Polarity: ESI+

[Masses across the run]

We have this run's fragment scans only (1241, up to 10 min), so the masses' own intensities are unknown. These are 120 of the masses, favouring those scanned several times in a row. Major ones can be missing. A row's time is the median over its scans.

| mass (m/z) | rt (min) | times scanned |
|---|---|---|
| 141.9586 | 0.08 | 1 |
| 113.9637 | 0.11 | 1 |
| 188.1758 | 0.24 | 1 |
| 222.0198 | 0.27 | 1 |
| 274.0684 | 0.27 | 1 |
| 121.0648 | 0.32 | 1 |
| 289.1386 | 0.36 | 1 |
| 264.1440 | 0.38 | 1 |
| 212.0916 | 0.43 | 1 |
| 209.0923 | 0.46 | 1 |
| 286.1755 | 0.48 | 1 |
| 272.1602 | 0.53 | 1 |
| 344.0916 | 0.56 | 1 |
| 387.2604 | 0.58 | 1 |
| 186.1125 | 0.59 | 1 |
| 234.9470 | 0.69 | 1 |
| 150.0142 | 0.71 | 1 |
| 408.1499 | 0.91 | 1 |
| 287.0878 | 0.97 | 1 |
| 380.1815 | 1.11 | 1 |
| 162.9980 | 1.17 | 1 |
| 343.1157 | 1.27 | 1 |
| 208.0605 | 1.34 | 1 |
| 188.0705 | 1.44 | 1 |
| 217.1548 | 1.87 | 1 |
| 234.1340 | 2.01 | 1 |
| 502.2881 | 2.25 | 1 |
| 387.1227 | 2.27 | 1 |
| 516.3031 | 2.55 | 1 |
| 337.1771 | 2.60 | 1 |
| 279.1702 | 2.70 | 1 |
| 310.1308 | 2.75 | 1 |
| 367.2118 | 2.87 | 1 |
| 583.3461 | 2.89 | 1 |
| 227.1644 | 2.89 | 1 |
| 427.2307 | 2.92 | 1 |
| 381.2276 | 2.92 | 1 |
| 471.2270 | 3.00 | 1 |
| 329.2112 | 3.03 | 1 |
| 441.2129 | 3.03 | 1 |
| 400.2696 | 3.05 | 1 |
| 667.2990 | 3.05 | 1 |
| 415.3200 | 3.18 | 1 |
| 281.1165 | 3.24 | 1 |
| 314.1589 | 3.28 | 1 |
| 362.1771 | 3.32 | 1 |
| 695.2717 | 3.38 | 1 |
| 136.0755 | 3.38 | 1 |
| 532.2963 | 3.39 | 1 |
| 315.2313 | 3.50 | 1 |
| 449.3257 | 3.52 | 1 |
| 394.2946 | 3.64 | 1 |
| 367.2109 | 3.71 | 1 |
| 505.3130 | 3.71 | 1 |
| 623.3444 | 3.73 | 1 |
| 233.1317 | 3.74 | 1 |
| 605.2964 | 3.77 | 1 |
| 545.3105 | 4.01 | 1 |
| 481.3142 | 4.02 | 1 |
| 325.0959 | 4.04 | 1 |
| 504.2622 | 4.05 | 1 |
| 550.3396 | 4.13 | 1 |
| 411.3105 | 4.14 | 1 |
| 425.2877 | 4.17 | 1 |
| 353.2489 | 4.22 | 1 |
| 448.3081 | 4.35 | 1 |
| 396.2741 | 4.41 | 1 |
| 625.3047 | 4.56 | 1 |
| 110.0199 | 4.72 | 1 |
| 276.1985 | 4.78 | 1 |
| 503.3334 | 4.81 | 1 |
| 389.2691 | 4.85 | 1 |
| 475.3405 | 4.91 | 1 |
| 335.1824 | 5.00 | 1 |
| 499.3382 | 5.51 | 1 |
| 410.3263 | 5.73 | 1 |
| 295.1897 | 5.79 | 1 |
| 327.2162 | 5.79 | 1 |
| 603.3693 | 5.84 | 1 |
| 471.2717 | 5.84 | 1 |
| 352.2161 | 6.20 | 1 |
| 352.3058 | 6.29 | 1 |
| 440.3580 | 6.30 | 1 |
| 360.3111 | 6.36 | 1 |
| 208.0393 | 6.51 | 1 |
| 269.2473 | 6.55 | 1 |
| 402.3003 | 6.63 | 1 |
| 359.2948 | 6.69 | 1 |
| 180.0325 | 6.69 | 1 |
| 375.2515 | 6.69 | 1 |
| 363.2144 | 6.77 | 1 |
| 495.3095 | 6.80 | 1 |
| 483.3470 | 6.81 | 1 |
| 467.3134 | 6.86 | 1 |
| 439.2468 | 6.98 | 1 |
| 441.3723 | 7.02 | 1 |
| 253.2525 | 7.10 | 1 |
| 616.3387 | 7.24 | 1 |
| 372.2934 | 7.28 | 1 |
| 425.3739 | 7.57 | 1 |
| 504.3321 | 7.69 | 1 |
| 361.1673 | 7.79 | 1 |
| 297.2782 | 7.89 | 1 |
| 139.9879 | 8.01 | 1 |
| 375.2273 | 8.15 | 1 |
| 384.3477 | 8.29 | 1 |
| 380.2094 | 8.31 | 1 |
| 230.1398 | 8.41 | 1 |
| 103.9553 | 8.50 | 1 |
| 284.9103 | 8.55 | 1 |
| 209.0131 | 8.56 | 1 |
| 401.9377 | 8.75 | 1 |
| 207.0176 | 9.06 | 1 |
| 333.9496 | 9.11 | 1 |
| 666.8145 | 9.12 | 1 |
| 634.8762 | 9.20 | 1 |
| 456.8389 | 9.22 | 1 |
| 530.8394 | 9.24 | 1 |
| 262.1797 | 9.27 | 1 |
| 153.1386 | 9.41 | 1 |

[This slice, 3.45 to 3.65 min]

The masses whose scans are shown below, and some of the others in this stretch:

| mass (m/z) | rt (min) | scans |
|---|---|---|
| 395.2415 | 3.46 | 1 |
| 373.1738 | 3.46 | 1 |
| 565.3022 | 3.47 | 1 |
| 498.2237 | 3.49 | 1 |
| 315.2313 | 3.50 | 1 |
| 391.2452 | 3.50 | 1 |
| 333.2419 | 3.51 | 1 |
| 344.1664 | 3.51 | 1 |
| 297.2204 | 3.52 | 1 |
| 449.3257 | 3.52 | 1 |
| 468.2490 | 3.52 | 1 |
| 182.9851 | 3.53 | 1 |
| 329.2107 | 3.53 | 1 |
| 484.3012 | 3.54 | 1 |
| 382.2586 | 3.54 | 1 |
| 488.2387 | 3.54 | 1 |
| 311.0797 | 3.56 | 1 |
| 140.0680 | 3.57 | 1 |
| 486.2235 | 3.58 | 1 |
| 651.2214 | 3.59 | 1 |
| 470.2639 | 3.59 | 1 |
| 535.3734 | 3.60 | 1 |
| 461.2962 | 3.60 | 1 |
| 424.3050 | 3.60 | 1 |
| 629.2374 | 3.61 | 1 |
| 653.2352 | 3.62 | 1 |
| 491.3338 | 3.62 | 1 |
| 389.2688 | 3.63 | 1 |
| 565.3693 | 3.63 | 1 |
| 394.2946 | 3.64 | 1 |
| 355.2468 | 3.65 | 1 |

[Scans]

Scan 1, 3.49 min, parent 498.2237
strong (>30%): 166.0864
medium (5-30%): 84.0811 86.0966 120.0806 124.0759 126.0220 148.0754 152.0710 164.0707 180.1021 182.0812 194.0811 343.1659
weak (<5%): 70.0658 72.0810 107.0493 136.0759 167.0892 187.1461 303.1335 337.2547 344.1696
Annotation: Low-mass fragments fit 152.0710 C8H10NO2+, 124.0759 C7H10NO+, 120.0806 C8H10N+, 86.0966 C5H12N+, 84.0811 C5H10N+. Tentative formulas, best first: C26H32N3O7+ 0.37. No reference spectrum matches.

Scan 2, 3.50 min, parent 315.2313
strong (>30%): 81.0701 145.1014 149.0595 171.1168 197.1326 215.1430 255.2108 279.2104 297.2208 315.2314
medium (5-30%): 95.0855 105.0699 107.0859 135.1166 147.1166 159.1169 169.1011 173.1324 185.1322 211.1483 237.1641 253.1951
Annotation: Composition C21H31O2+; not identified further. (p = 1.00).
Possible structures (probability):
- 0.27 17alpha-hydroxypregnenolone, CC(=O)C1(O)CCC2C3CC=C4CC(O)CCC4(C)C3CCC21C as [M+H-H2O]+
- 0.21 16-Dehydropregnenolone, CC(=O)C1=CCC2C3CC=C4CC(O)CCC4(C)C3CCC12C as [M+H]+
- 0.07 CC(=O)C1CCC2C3CC=C4CC(O)CCC4(C)C3CC(O)C12C as [M+H-H2O]+
- 0.06 CC(=O)C1=CCC2C3C(O)CC4CC(O)CCC4(C)C3CCC12C as [M+H-H2O]+
- 0.05 16alpha-hydroxypregnenolone, CC(=O)C1C(O)CC2C3CC=C4CC(O)CCC4(C)C3CCC21C as [M+H-H2O]+
- 0.34 something else
Peak formulas, by exact mass:
- m/z 315.2314 C21H31O2+ precursor
- m/z 297.2208 C21H29O+ loss of H2O
- m/z 279.2104 C21H27+ loss of 2 H2O
- m/z 255.2108 C19H27+ loss of C2H4O2
- m/z 253.1951 C19H25+ loss of C2H6O2
- m/z 237.1641 C18H21+
- m/z 215.1430 C15H19O+
- m/z 211.1483 C16H19+
- m/z 197.1326 C15H17+
- m/z 185.1322 C14H17+
- m/z 173.1324 C13H17+
- m/z 171.1168 C13H15+
- m/z 169.1011 C13H13+
- m/z 159.1169 C12H15+
- m/z 149.0595 C9H9O2+
- m/z 147.1166 C11H15+
- m/z 145.1014 C11H13+
- m/z 135.1166 C10H15+
- m/z 107.0859 C8H11+
- m/z 105.0699 C8H9+
- m/z 95.0855 C7H11+
- m/z 81.0701 C6H9+

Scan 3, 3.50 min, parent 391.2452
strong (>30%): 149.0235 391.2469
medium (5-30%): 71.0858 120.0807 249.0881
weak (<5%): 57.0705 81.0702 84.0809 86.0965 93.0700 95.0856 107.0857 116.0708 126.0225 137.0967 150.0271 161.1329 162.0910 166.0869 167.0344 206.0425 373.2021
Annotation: Low-mass fragments fit 120.0807 C8H10N+, 86.0965 C5H12N+, 81.0702 C6H9+, 71.0858 C5H11+, 57.0705 C4H9+. Formula: undetermined. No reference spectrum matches.

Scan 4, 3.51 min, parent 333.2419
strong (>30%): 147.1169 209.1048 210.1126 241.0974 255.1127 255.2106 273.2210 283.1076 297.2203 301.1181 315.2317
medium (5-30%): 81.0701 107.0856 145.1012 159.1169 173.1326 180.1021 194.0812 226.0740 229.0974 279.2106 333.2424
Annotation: Ion formula probably C21H33O3+. A better scan would help confirm this. Much of the strong signal is not assigned to this ion.

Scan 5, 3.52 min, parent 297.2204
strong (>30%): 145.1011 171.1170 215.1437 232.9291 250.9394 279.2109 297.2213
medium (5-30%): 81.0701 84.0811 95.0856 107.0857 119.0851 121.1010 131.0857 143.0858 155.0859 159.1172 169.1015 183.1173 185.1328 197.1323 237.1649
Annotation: Neutral losses: H2O to 279.2109. Low-mass fragments fit 171.1170 C13H15+, 169.1015 C13H13+, 159.1172 C12H15+, 155.0859 C12H11+, 145.1011 C11H13+, 143.0858 C11H11+, 131.0857 C10H11+, 121.1010 C9H13+, 119.0851 C9H11+, 107.0857 C8H11+, 95.0856 C7H11+, 84.0811 C5H10N+, 81.0701 C6H9+. Formula: undetermined. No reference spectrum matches.

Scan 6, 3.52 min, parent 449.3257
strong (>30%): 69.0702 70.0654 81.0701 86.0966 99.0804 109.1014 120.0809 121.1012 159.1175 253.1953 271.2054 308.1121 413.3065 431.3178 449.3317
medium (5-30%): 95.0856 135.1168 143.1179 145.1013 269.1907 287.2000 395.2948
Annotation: Neutral losses: 3 H2O to 395.2948. Low-mass fragments fit 159.1175 C12H15+, 145.1013 C11H13+, 143.1179 C7H15N2O+, 135.1168 C10H15+, 121.1012 C9H13+, 120.0809 C8H10N+, 109.1014 C8H13+, 99.0804 C6H11O+, 95.0856 C7H11+, 86.0966 C5H12N+, 81.0701 C6H9+, 70.0654 C4H8N+, 69.0702 C5H9+. Formula: undetermined. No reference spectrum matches.

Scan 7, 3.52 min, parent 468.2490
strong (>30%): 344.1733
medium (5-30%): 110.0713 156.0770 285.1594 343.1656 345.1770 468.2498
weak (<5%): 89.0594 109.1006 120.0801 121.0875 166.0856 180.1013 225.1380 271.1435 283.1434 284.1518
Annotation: Ion formula probably C26H34N3O5+. This spectrum alone may not be enough to confirm it. (p = 0.62).
Peak formulas, by exact mass:
- m/z 468.2498 C26H34N3O5+ precursor
- m/z 344.1733 C19H24N2O4+•
- m/z 343.1656 C19H23N2O4+
- m/z 285.1594 C17H21N2O2+
- m/z 156.0770 C6H10N3O2+
- m/z 110.0713 C5H8N3+

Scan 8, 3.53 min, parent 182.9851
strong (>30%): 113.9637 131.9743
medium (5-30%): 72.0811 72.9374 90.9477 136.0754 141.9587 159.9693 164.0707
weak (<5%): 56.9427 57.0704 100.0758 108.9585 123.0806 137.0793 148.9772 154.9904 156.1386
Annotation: Reads as inorganic or metal-containing ion. (p = 0.80)

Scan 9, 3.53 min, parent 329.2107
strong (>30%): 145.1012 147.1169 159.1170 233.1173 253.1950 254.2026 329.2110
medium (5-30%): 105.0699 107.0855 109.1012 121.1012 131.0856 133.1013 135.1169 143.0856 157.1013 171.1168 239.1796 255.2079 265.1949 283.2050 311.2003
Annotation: Composition C21H29O3+; not identified further. (p = 1.00). Class: Steroids and steroid derivatives.
Peak formulas, by exact mass:
- m/z 329.2110 C21H29O3+ precursor
- m/z 311.2003 C21H27O2+ loss of H2O
- m/z 283.2050 C20H27O+ loss of CH2O2
- m/z 265.1949 C20H25+ loss of CH2O2 + H2O
- m/z 254.2026 C19H26+•
- m/z 253.1950 C19H25+ loss of C2H4O3
- m/z 239.1796 C18H23+ loss of C3H6O3
- m/z 233.1173 C14H17O3+ loss of C7H12
- m/z 171.1168 C13H15+
- m/z 159.1170 C12H15+
- m/z 157.1013 C12H13+
- m/z 147.1169 C11H15+
- m/z 145.1012 C11H13+
- m/z 143.0856 C11H11+
- m/z 135.1169 C10H15+
- m/z 133.1013 C10H13+
- m/z 131.0856 C10H11+
- m/z 121.1012 C9H13+
- m/z 109.1012 C8H13+
- m/z 107.0855 C8H11+
- m/z 105.0699 C8H9+

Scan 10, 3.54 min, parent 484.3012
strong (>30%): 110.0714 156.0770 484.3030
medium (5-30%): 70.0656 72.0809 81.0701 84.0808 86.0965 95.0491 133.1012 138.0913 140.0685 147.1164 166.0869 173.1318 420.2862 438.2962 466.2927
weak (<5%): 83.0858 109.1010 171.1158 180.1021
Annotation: Likely formula C24H41N3O7 ([M+H]+, ion C24H42N3O7+). (p = 0.73). Class: Carboxylic acids and derivatives. A better scan would help confirm this.
Peak formulas, by exact mass:
- m/z 484.3030 C24H42N3O7+ precursor
- m/z 466.2927 C24H40N3O6+ loss of H2O
- m/z 438.2962 C23H40N3O5+ loss of CH2O2
- m/z 420.2862 C23H38N3O4+ loss of CH2O2 + H2O
- m/z 180.1021 C10H14NO2+
- m/z 173.1318 C13H17+
- m/z 166.0869 C9H12NO2+
- m/z 156.0770 C6H10N3O2+
- m/z 147.1164 C11H15+
- m/z 138.0913 C8H12NO+
- m/z 133.1012 C10H13+
- m/z 110.0714 C5H8N3+
- m/z 109.1010 C8H13+
- m/z 95.0491 C6H7O+
- m/z 86.0965 C5H12N+
- m/z 84.0808 C5H10N+
- m/z 83.0858 C6H11+
- m/z 81.0701 C6H9+
- m/z 72.0809 C4H10N+
- m/z 70.0656 C4H8N+

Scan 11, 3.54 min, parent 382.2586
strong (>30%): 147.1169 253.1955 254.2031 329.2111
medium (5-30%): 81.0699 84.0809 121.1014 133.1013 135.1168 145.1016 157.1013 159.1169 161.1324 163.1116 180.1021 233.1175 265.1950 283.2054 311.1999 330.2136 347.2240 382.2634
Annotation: Likely formula C21H32O5 ([M+NH4]+, ion C21H36NO5+). (p = 0.93). Class: Steroids and steroid derivatives.
Peak formulas, by exact mass:
- m/z 382.2634 C21H36NO5+ precursor
- m/z 329.2111 C21H29O3+ loss of 2 H2O + NH3
- m/z 311.1999 C21H27O2+
- m/z 283.2054 C20H27O+
- m/z 265.1950 C20H25+
- m/z 254.2031 C19H26+•
- m/z 253.1955 C19H25+
- m/z 180.1021 C10H14NO2+
- m/z 163.1116 C11H15O+
- m/z 161.1324 C12H17+
- m/z 159.1169 C12H15+
- m/z 157.1013 C12H13+
- m/z 147.1169 C11H15+
- m/z 145.1016 C11H13+
- m/z 135.1168 C10H15+
- m/z 133.1013 C10H13+
- m/z 121.1014 C9H13+
- m/z 81.0699 C6H9+

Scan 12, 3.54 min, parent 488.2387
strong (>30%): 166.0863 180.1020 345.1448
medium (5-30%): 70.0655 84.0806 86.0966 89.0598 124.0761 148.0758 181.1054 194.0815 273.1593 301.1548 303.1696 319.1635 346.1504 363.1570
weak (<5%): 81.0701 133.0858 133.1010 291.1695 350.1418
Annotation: Low-mass fragments fit 124.0761 C7H10NO+, 89.0598 C4H9O2+, 86.0966 C5H12N+, 84.0806 C5H10N+, 70.0655 C4H8N+. Tentative formulas, best first: C25H34N3O7+ 0.31. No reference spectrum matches.

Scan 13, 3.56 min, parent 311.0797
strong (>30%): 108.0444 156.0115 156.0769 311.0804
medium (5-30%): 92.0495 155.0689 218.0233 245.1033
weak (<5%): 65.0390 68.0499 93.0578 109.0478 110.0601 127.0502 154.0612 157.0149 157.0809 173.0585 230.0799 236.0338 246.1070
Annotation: Sulfadimethoxine, C12H14N4O4S, [M+H]+, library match (level 2). SMILES COc1cc(NS(=O)(=O)c2ccc(N)cc2)nc(OC)n1 Alternative with the same formula: Sulfadoxine (COc1ncnc(NS(=O)(=O)c2ccc(N)cc2)c1OC).
Peak formulas, by exact mass:
- m/z 311.0804 C12H15N4O4S+ precursor
- m/z 245.1033 C12H13N4O2+ loss of H2O2S
- m/z 218.0233 C6H8N3O4S+ loss of C6H7N
- m/z 156.0769 C6H10N3O2+
- m/z 156.0115 C6H6NO2S+
- m/z 154.0612 C6H8N3O2+
- m/z 127.0502 C5H7N2O2+
- m/z 110.0601 C6H8NO+
- m/z 108.0444 C6H6NO+
- m/z 92.0495 C6H6N+
- m/z 65.0390 C5H5+

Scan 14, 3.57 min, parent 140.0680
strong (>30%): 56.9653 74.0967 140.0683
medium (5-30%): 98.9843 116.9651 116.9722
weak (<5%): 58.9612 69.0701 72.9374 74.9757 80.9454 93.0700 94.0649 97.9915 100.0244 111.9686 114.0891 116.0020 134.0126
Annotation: Ion formula probably C5H11NNaO2+. This spectrum alone may not be enough to confirm it. Much of the strong signal is not assigned to this ion.

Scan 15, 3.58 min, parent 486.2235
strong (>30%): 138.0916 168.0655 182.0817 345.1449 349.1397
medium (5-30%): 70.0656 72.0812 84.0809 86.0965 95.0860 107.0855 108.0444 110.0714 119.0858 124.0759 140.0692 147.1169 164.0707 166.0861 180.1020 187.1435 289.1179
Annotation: Low-mass fragments fit 147.1169 C11H15+, 138.0916 C8H12NO+, 124.0759 C7H10NO+, 119.0858 C9H11+, 110.0714 C5H8N3+, 108.0444 C6H6NO+, 107.0855 C8H11+, 95.0860 C7H11+, 86.0965 C5H12N+, 84.0809 C5H10N+, 72.0812 C4H10N+, 70.0656 C4H8N+. Tentative formulas, best first: C25H32N3O7+ 0.39. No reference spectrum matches.

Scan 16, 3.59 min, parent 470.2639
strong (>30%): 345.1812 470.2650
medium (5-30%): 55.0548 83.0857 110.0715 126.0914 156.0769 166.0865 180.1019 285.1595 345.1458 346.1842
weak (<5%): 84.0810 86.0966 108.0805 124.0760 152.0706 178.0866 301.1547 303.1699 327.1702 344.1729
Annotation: Ion formula probably C26H36N3O5+. May be an in-source fragment. (p = 0.83).
Peak formulas, by exact mass:
- m/z 470.2650 C26H36N3O5+ precursor
- m/z 345.1812 C19H25N2O4+
- m/z 345.1458 C18H21N2O5+
- m/z 285.1595 C17H21N2O2+
- m/z 180.1019 C10H14NO2+
- m/z 178.0866 C10H12NO2+
- m/z 166.0865 C9H12NO2+
- m/z 156.0769 C6H10N3O2+
- m/z 152.0706 C8H10NO2+
- m/z 126.0914 C7H12NO+
- m/z 124.0760 C7H10NO+
- m/z 110.0715 C5H8N3+
- m/z 83.0857 C6H11+
- m/z 55.0548 C4H7+

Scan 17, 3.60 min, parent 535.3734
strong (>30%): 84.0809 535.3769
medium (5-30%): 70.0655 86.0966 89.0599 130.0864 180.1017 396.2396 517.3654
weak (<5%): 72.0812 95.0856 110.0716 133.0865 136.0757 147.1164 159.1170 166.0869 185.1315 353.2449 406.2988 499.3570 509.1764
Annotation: Ion formula probably C30H51N2O6+. (p = 0.53).
Peak formulas, by exact mass:
- m/z 535.3769 C30H51N2O6+ precursor
- m/z 517.3654 C30H49N2O5+ loss of H2O
- m/z 406.2988 C27H38N2O+•
- m/z 396.2396 C21H34NO6+
- m/z 353.2449 C19H33N2O4+
- m/z 180.1017 C10H14NO2+
- m/z 166.0869 C9H12NO2+
- m/z 159.1170 C12H15+
- m/z 147.1164 C11H15+
- m/z 136.0757 C8H10NO+
- m/z 130.0864 C6H12NO2+
- m/z 95.0856 C7H11+
- m/z 86.0966 C5H12N+
- m/z 84.0809 C5H10N+
- m/z 72.0812 C4H10N+
- m/z 70.0655 C4H8N+

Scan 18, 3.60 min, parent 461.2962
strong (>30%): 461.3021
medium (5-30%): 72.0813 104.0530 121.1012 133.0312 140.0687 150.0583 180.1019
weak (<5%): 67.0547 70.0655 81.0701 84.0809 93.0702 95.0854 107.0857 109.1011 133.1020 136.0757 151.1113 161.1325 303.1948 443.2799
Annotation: Low-mass fragments fit 161.1325 C12H17+, 136.0757 C8H10NO+, 133.1020 C10H13+, 121.1012 C9H13+, 109.1011 C8H13+, 107.0857 C8H11+, 95.0854 C7H11+, 93.0702 C7H9+, 84.0809 C5H10N+, 81.0701 C6H9+, 72.0813 C4H10N+, 70.0655 C4H8N+, 67.0547 C5H7+. Formula: undetermined. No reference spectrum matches.

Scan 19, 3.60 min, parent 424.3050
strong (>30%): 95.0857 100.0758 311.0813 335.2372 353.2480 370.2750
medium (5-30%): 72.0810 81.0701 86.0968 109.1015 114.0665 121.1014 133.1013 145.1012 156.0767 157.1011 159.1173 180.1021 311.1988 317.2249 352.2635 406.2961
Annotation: Composition C24H42NO5+; not identified further. (p = 0.99). Class: Steroids and steroid derivatives.
Possible structures (probability):
- 0.07 7-Ketodeoxycholic acid, CC(CCC(=O)O)C1CCC2C3C(=O)CC4CC(O)CCC4(C)C3CC(O)C12C as [M+NH4]+
- 0.06 CC(CCC(N)=O)C1CCC2C3C(O)C(O)C4CC(O)CCC4(C)C3CC(O)C12C as [M+H]+ (in silico)
- 0.04 CC(CCC(=O)O)C1CCC2C3C(CC(O)C12C)C1(C)CCC(O)CC1CC3(N)O as [M+H]+
- 0.83 something else
Peak formulas, by exact mass:
- m/z 406.2961 C24H40NO4+ loss of H2O
- m/z 370.2750 C24H36NO2+ loss of 3 H2O
- m/z 353.2480 C24H33O2+
- m/z 352.2635 C24H34NO+
- m/z 335.2372 C24H31O+
- m/z 180.1021 C10H14NO2+
- m/z 159.1173 C12H15+
- m/z 157.1011 C12H13+
- m/z 145.1012 C11H13+
- m/z 133.1013 C10H13+
- m/z 121.1014 C9H13+
- m/z 109.1015 C8H13+
- m/z 100.0758 C5H10NO+
- m/z 95.0857 C7H11+
- m/z 86.0968 C5H12N+
- m/z 81.0701 C6H9+
- m/z 72.0810 C4H10N+

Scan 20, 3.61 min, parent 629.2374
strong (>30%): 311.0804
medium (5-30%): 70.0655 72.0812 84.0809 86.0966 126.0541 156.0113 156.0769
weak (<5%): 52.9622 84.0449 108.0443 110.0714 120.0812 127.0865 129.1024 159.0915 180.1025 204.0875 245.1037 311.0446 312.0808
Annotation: Low-mass fragments fit 156.0769 C6H10N3O2+, 86.0966 C5H12N+, 84.0809 C5H10N+, 72.0812 C4H10N+, 70.0655 C4H8N+. Formula: undetermined. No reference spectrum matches.

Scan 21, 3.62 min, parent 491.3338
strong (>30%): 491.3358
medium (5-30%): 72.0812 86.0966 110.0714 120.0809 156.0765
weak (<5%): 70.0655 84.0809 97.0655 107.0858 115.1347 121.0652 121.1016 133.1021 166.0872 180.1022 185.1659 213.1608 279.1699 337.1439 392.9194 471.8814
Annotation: Low-mass fragments fit 156.0765 C6H10N3O2+, 121.1016 C9H13+, 121.0652 C8H9O+, 120.0809 C8H10N+, 110.0714 C5H8N3+, 107.0858 C8H11+, 97.0655 C6H9O+, 86.0966 C5H12N+, 84.0809 C5H10N+, 72.0812 C4H10N+, 70.0655 C4H8N+. Formula: undetermined. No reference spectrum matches.

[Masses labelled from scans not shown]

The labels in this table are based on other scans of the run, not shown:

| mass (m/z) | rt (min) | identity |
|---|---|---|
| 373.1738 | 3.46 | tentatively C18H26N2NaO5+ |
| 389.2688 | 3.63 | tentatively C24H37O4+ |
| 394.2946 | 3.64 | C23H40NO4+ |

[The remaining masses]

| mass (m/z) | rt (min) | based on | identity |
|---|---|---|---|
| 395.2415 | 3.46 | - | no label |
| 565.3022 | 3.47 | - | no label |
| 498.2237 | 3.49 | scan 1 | no label |
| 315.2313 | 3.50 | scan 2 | C21H31O2+ |
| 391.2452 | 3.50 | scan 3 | no label |
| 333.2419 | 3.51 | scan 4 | tentatively C21H33O3+ (the spectrum may be mixed) |
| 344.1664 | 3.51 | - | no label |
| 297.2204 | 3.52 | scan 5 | no label |
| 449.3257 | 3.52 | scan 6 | no label |
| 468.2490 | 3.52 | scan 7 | tentatively C26H34N3O5+ |
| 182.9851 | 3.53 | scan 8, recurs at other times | probably an inorganic or metal-containing ion (perhaps background, or a peak's tail) |
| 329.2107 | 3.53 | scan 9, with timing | probably [M+H-2H2O]+ of the molecule that gives 382.2586 (C21H32O5) |
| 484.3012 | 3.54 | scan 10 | probably C24H41N3O7 [M+H]+ |
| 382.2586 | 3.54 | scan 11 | probably C21H32O5 [M+NH4]+ |
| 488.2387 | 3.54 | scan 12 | no label |
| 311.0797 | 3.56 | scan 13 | putatively Sulfadimethoxine or an isomer, C12H14N4O4S [M+H]+, often an added standard |
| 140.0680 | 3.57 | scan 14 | tentatively C5H11NNaO2+ (the spectrum may be mixed) |
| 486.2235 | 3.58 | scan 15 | no label |
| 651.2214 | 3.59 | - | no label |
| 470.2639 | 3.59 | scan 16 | tentatively C26H36N3O5+ |
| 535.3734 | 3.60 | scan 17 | tentatively C30H51N2O6+ |
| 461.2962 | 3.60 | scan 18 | no label |
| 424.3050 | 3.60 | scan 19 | C24H42NO5+ |
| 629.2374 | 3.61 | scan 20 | no label |
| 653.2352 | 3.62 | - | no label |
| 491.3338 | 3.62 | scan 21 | no label |
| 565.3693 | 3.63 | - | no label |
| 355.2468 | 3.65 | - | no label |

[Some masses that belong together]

- At 3.54 min, 2 masses probably come from one molecule, C21H32O5: 382.2586 [M+NH4]+ and 329.2107 [M+H-2H2O]+.